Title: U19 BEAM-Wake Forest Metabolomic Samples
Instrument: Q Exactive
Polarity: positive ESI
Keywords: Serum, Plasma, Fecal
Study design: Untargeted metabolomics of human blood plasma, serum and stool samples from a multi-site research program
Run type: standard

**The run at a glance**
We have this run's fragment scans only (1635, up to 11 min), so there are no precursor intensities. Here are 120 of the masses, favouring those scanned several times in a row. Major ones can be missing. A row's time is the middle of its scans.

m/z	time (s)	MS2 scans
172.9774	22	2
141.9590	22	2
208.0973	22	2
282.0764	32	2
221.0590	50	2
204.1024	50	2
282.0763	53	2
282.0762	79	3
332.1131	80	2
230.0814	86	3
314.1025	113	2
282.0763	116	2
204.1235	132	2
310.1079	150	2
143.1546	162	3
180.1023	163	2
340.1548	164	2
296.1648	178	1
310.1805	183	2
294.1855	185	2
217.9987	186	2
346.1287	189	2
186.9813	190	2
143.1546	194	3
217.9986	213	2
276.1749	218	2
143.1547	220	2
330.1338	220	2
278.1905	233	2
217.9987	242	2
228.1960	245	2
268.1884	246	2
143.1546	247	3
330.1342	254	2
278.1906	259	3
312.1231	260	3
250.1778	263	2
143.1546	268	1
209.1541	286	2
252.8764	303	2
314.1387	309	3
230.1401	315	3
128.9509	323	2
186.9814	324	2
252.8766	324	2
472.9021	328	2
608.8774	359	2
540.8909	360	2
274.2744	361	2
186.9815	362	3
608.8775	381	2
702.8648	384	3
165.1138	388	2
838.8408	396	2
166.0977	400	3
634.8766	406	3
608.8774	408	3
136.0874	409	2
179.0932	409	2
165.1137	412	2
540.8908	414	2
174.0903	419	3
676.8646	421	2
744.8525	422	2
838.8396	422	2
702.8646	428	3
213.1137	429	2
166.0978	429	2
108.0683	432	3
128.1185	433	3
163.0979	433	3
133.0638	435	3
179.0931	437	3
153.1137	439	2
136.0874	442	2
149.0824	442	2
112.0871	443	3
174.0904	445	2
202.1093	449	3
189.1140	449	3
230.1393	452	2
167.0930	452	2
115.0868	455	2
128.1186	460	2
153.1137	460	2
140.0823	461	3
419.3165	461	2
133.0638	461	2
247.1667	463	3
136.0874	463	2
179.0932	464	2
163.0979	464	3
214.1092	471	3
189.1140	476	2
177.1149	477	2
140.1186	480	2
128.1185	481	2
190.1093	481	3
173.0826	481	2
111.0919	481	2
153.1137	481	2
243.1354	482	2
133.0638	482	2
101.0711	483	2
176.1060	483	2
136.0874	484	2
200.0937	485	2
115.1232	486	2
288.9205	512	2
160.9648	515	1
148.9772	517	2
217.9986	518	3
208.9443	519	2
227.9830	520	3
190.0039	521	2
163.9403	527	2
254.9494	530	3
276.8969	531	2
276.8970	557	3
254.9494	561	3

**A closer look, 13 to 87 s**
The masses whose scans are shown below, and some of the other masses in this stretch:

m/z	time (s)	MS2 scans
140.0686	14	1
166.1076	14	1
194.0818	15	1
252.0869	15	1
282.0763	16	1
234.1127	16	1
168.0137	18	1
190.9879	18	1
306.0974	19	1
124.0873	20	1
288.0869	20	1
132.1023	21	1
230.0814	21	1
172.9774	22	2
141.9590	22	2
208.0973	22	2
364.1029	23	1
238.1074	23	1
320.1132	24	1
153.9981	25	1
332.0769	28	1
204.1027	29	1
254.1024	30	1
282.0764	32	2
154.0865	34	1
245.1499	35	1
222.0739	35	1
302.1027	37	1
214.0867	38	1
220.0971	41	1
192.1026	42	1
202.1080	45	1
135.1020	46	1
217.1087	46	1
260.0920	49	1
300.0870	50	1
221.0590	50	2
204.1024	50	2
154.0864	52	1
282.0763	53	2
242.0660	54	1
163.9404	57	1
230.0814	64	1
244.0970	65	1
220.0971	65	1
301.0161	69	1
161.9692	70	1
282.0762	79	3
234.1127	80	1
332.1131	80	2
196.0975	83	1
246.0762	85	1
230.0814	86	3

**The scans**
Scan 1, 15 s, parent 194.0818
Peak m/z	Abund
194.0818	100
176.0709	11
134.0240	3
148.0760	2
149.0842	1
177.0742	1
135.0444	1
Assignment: C10H12NO3+; most likely C10H11NO3 as [M+H]+. No structure assigned. Confidence 0.73.
Peaks: m/z 134.0240 C7H4NO2+ (C3H8O lost); m/z 135.0444 C8H7O2+ (C2H5NO lost); m/z 148.0760 C9H10NO+ (CH2O2 lost); m/z 149.0842 C9H11NO+•; m/z 176.0709 C10H10NO2+ (H2O lost); m/z 194.0818 C10H12NO3+ (precursor)

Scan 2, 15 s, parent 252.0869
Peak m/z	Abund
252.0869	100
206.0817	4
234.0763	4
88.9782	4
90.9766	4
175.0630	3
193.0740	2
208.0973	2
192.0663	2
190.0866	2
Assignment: Best ion formula, uncertain: C12H14NO5+. Confidence 0.81.
Peaks: m/z 175.0630 C10H9NO2+•; m/z 190.0866 C11H12NO2+ (CH2O3 lost); m/z 192.0663 C10H10NO3+ (C2H4O2 lost); m/z 193.0740 C10H11NO3+•; m/z 206.0817 C11H12NO3+ (CH2O2 lost); m/z 208.0973 C11H14NO3+ (CO2 lost); m/z 234.0763 C12H12NO4+ (H2O lost); m/z 252.0869 C12H14NO5+ (precursor)
Candidates for C12H13NO5 [M+H]+, with the chance of each: 36% 5,6,7-Trimethoxy-1H-indole-2-carboxylic acid, COc1cc2cc(C(=O)O)[nH]c2c(OC)c1OC; 6% 4,6,7-trimethoxy-1H-indole-2-carboxylic acid, COc1cc(OC)c2cc(C(=O)O)[nH]c2c1OC; 58% not listed

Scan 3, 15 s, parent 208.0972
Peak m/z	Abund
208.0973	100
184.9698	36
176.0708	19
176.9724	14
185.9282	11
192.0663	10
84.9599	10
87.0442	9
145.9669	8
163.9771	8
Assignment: Ion formula C11H14NO3+; adduct and structure open. This scan alone may not settle the call.

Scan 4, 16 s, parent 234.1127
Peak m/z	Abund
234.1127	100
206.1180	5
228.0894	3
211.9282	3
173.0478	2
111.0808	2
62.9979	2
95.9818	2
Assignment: Best ion formula, uncertain: C13H16NO3+.

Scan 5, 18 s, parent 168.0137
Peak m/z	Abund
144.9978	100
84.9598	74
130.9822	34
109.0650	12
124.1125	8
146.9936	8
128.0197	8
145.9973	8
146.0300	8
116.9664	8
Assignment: Formula: undetermined. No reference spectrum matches.

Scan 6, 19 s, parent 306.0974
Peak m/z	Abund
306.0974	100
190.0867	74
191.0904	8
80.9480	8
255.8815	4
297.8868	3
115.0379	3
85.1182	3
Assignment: Best ion formula, uncertain: C15H16NO6+. Another ion of the same compound would help confirm this. Confidence 0.88.
Peaks: m/z 190.0867 C11H12NO2+; m/z 306.0974 C15H16NO6+ (precursor)

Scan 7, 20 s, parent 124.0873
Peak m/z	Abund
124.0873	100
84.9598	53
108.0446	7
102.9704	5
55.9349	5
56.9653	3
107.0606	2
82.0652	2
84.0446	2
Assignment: Best ion formula, uncertain: C6H10N3+. This spectrum alone may not be enough to confirm it.

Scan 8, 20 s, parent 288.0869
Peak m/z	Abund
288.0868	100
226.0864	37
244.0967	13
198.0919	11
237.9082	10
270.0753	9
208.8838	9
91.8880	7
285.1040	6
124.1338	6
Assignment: Ion formula C15H14NO5+; adduct and structure open. Confidence 0.94.
Peaks: m/z 198.0919 C13H12NO+ (C2H2O4 lost); m/z 226.0864 C14H12NO2+ (CH2O3 lost); m/z 244.0967 C14H14NO3+ (CO2 lost); m/z 288.0868 C15H14NO5+ (precursor)

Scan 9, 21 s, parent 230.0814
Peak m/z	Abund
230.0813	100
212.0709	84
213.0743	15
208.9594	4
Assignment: C13H12NO3+; most likely C13H11NO3 as [M+H]+. No structure assigned. Confidence 0.96.
Peaks: m/z 212.0709 C13H10NO2+ (H2O lost); m/z 230.0813 C13H12NO3+ (precursor)

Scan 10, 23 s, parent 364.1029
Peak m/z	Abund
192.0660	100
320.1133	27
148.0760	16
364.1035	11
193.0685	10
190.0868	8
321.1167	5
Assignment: Precursor ion composition C17H18NO8+; no structure assigned.
Peaks: m/z 190.0868 C11H12NO2+; m/z 192.0660 C10H10NO3+; m/z 320.1133 C16H18NO6+ (CO2 lost); m/z 364.1035 C17H18NO8+ (precursor)

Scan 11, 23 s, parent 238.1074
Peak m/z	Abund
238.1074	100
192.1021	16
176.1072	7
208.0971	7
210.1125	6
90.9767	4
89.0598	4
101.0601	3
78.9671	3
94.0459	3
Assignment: Ion formula C12H16NO4+; adduct and structure open. Confidence 0.98.
Peaks: m/z 89.0598 C4H9O2+; m/z 101.0601 C5H9O2+; m/z 176.1072 C11H14NO+ (CH2O3 lost); m/z 192.1021 C11H14NO2+ (CH2O2 lost); m/z 208.0971 C11H14NO3+ (CH2O lost); m/z 210.1125 C11H16NO3+ (CO lost); m/z 238.1074 C12H16NO4+ (precursor)

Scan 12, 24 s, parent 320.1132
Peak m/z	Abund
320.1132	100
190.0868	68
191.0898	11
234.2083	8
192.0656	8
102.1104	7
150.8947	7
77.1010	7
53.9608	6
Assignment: Best ion formula, uncertain: C16H18NO6+. This scan alone may not settle the call. Confidence 0.73.
Peaks: m/z 190.0868 C11H12NO2+; m/z 192.0656 C10H10NO3+; m/z 320.1132 C16H18NO6+ (precursor)

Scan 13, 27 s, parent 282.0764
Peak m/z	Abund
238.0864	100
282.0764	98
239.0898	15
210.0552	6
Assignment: C16H12NO4+; most likely C16H11NO4 as [M+H]+. No structure assigned. This scan alone may not settle the call. Confidence 0.73.
Peaks: m/z 210.0552 C13H8NO2+ (C3H4O2 lost); m/z 238.0864 C15H12NO2+ (CO2 lost); m/z 282.0764 C16H12NO4+ (precursor)

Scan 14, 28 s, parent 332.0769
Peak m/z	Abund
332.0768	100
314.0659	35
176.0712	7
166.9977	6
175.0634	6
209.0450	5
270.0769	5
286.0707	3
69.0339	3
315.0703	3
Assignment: C16H14NO7+; most likely C16H13NO7 as [M+H]+. No structure assigned. Confidence 0.72.
Peaks: m/z 69.0339 C4H5O+; m/z 175.0634 C10H9NO2+•; m/z 176.0712 C10H10NO2+; m/z 209.0450 C10H9O5+; m/z 270.0769 C15H12NO4+ (CH2O3 lost); m/z 286.0707 C15H12NO5+ (CH2O2 lost); m/z 314.0659 C16H12NO6+ (H2O lost); m/z 332.0768 C16H14NO7+ (precursor)

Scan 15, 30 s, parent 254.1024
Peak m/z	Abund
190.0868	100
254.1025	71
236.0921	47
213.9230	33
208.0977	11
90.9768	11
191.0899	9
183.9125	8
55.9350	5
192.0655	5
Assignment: C12H16NO5+; most likely C12H15NO5 as [M+H]+. No structure assigned. Confidence 0.88.
Peaks: m/z 190.0868 C11H12NO2+ (CH2O2 + H2O lost); m/z 192.0655 C10H10NO3+ (C2H6O2 lost); m/z 208.0977 C11H14NO3+ (CH2O2 lost); m/z 236.0921 C12H14NO4+ (H2O lost); m/z 254.1025 C12H16NO5+ (precursor)

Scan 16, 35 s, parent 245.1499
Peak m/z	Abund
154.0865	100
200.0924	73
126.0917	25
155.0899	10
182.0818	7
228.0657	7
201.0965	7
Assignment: Ion formula C11H21N2O4+; adduct and structure open. Confidence 0.99.
Peaks: m/z 126.0917 C7H12NO+; m/z 154.0865 C8H12NO2+ (C3H9NO2 lost); m/z 182.0818 C9H12NO3+; m/z 200.0924 C9H14NO4+ (C2H7N lost)

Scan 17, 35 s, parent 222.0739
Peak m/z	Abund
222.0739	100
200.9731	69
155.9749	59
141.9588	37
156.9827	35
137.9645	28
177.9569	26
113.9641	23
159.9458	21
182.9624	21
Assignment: Likely inorganic or metal-containing ion. Confidence 0.80.

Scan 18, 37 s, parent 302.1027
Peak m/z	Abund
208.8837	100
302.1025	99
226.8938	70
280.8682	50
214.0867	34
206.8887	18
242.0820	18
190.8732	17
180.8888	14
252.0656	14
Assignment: Ion formula C16H16NO5+; adduct and structure open. This scan alone may not settle the call. Much of the strong signal is not assigned to this ion.

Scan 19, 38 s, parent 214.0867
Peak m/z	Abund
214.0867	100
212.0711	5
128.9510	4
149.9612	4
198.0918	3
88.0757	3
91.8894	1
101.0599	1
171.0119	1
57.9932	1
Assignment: Best ion formula, uncertain: C13H12NO2+. This scan alone may not settle the call.

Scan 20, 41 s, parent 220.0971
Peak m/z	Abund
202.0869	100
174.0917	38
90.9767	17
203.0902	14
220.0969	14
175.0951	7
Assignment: Ion formula C12H14NO3+; adduct and structure open. Confidence 1.00.
Peaks: m/z 174.0917 C11H12NO+ (CH2O2 lost); m/z 202.0869 C12H12NO2+ (H2O lost); m/z 220.0969 C12H14NO3+ (precursor)

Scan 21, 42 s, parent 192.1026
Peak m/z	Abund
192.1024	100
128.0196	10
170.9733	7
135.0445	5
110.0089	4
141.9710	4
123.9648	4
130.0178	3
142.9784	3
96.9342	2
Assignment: Ion formula C11H14NO2+; adduct and structure open. May be an in-source fragment.

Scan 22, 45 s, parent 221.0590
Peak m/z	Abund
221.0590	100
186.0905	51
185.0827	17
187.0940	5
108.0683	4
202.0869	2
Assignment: C10H10ClN4+; most likely C10H9ClN4 as [M+H]+. No structure assigned. Confidence 0.98.
Peaks: m/z 185.0827 C10H9N4+ (HCl lost); m/z 186.0905 C10H10N4+•; m/z 221.0590 C10H10ClN4+ (precursor)
Candidates for C10H9ClN4 [M+H]+, with the chance of each: 16% 4-N-(6-chloropyridazin-3-yl)benzene-1,4-diamine, Nc1ccc(Nc2ccc(Cl)nn2)cc1; 4% 4-N-(5-chloropyrimidin-2-yl)benzene-1,4-diamine, Nc1ccc(Nc2ncc(Cl)cn2)cc1; 3% Nc1ccc(Nc2nccc(Cl)n2)cc1 (in silico); 77% not listed

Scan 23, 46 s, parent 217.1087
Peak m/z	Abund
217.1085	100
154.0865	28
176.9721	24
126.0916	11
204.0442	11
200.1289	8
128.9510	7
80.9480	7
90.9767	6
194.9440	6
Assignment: Formula: undetermined. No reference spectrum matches.

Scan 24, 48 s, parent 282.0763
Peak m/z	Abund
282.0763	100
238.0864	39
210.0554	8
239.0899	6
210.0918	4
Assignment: Ion formula C16H12NO4+; adduct and structure open. Confidence 0.98.
Peaks: m/z 210.0554 C13H8NO2+ (C3H4O2 lost); m/z 210.0918 C14H12NO+ (C2O3 lost); m/z 238.0864 C15H12NO2+ (CO2 lost); m/z 282.0763 C16H12NO4+ (precursor)

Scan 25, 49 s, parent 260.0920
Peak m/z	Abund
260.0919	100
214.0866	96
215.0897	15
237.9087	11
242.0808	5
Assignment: C14H14NO4+; most likely C14H13NO4 as [M+H]+. No structure assigned. Confidence 0.94.
Peaks: m/z 214.0866 C13H12NO2+ (CH2O2 lost); m/z 242.0808 C14H12NO3+ (H2O lost); m/z 260.0919 C14H14NO4+ (precursor)

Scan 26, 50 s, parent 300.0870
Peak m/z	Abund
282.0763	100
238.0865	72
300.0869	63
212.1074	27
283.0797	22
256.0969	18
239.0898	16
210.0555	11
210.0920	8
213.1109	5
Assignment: C16H14NO5+; most likely C16H13NO5 as [M+H]+. No structure assigned. Confidence 0.91.
Peaks: m/z 210.0555 C13H8NO2+ (C3H6O3 lost); m/z 210.0920 C14H12NO+ (C2H2O4 lost); m/z 212.1074 C14H14NO+ (C2O4 lost); m/z 238.0865 C15H12NO2+ (CH2O3 lost); m/z 256.0969 C15H14NO3+ (CO2 lost); m/z 282.0763 C16H12NO4+ (H2O lost); m/z 300.0869 C16H14NO5+ (precursor)

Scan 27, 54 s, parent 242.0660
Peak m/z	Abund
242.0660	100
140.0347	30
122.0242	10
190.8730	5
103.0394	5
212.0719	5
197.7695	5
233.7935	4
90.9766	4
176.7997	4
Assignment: Ranked ion formulas (unconfirmed): C10H12NO6+ 0.84. Top candidate: [M+H]+ of C10H11NO6. Assuming C10H12NO6+: assigned ions: 140.0347 C6H6NO3+, 122.0242 C6H4NO2+, 103.0394 C4H7O3+. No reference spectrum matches.

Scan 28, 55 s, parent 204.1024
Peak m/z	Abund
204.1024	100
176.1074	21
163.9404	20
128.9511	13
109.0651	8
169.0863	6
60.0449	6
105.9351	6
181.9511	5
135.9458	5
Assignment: Likely inorganic or metal-containing ion. This scan alone may not settle the call. Confidence 0.78.

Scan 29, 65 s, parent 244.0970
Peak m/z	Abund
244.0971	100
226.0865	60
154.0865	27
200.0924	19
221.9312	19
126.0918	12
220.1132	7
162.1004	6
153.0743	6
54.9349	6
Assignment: Best ion formula, uncertain: C14H14NO3+.

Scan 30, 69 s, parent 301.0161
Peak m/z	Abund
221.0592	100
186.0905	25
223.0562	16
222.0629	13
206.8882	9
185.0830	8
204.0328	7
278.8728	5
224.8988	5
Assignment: Neutral losses: SO3 to 221.0592. Ranked ion formulas (unconfirmed): C10H10ClN4O3S+ 0.23. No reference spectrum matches.

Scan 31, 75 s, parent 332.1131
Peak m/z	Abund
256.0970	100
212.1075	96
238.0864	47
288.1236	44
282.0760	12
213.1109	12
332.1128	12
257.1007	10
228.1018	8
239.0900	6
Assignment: C17H18NO6+; most likely C17H17NO6 as [M+H]+. No structure assigned. Confidence 0.89.
Peaks: m/z 212.1075 C14H14NO+; m/z 228.1018 C14H14NO2+; m/z 238.0864 C15H12NO2+ (C2H6O4 lost); m/z 256.0970 C15H14NO3+ (C2H4O3 lost); m/z 282.0760 C16H12NO4+; m/z 288.1236 C16H18NO4+ (CO2 lost); m/z 332.1128 C17H18NO6+ (precursor)
Candidates for C17H17NO6 [M+H]+, with the chance of each: 14% COC(=O)c1ccccc1C1C(C(=O)O)=C(C)N=C(C)C1C(=O)O (in silico); 86% not listed

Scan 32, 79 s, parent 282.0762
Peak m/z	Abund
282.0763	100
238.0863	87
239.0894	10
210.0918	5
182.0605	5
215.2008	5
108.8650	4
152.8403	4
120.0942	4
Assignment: C16H12NO4+; most likely C16H11NO4 as [M+H]+. No structure assigned. Confidence 0.80.
Peaks: m/z 182.0605 C12H8NO+; m/z 210.0918 C14H12NO+ (C2O3 lost); m/z 238.0863 C15H12NO2+ (CO2 lost); m/z 282.0763 C16H12NO4+ (precursor)

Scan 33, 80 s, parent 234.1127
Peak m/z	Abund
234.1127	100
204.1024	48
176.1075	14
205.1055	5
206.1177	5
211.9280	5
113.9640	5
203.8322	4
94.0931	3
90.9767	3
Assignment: Best ion formula, uncertain: C13H16NO3+. This scan alone may not settle the call. Confidence 0.79.
Peaks: m/z 176.1075 C11H14NO+ (C2H2O2 lost); m/z 204.1024 C12H14NO2+ (CH2O lost); m/z 206.1177 C12H16NO2+ (CO lost); m/z 234.1127 C13H16NO3+ (precursor)

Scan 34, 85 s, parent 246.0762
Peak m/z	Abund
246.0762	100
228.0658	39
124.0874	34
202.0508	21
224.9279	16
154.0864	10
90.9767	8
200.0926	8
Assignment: Neutral losses: H2O to 228.0658. Formula: undetermined. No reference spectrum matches.

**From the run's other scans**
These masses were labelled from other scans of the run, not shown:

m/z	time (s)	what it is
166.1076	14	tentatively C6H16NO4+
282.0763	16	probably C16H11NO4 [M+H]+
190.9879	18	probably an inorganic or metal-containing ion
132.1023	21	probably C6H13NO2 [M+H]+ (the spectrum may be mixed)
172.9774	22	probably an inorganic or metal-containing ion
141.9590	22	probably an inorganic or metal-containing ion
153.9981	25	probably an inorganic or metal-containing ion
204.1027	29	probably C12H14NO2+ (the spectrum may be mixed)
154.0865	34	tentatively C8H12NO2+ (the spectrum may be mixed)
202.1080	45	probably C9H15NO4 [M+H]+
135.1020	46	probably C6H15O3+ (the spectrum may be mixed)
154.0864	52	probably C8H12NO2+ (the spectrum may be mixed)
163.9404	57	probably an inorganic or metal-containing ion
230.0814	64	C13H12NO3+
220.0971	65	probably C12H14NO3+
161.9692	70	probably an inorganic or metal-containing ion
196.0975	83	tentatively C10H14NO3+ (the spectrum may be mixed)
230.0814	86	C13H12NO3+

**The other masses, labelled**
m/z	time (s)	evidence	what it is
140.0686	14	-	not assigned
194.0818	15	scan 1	probably C10H11NO3 [M+H]+
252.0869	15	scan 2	tentatively C12H14NO5+
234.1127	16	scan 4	tentatively C13H16NO3+
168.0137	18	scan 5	not assigned
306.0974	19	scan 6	tentatively C15H16NO6+
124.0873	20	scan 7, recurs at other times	tentatively C6H10N3+ (perhaps background, or a peak's tail)
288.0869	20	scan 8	C15H14NO5+
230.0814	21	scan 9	probably C13H11NO3 [M+H]+
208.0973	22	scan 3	probably C11H14NO3+
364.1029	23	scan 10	C17H18NO8+
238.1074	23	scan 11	C12H16NO4+
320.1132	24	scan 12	tentatively C16H18NO6+
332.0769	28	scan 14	probably C16H13NO7 [M+H]+
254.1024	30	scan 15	probably C12H15NO5 [M+H]+
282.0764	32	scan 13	probably C16H11NO4 [M+H]+
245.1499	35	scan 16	C11H21N2O4+
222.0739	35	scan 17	probably an inorganic or metal-containing ion
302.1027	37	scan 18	probably C16H16NO5+ (the spectrum may be mixed)
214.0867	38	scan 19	tentatively C13H12NO2+
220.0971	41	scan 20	C12H14NO3+
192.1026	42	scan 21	probably C11H14NO2+
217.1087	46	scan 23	not assigned
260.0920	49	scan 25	probably C14H13NO4 [M+H]+
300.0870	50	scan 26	probably C16H13NO5 [M+H]+
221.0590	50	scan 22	probably C10H9ClN4 [M+H]+
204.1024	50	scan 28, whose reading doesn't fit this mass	not assigned
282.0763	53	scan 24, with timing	probably [M+H-H2O]+ of the molecule that gives 300.0870 (C16H13NO5)
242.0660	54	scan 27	not assigned
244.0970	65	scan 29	tentatively C14H14NO3+
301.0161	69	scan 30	not assigned
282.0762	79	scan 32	probably C16H11NO4 [M+H]+
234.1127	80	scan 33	tentatively C13H16NO3+
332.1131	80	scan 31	probably C17H17NO6 [M+H]+
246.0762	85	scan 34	not assigned

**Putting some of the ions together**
- At 50 s, 2 masses probably come from one molecule, C16H13NO5: 300.0870 [M+H]+ and 282.0763 [M+H-H2O]+.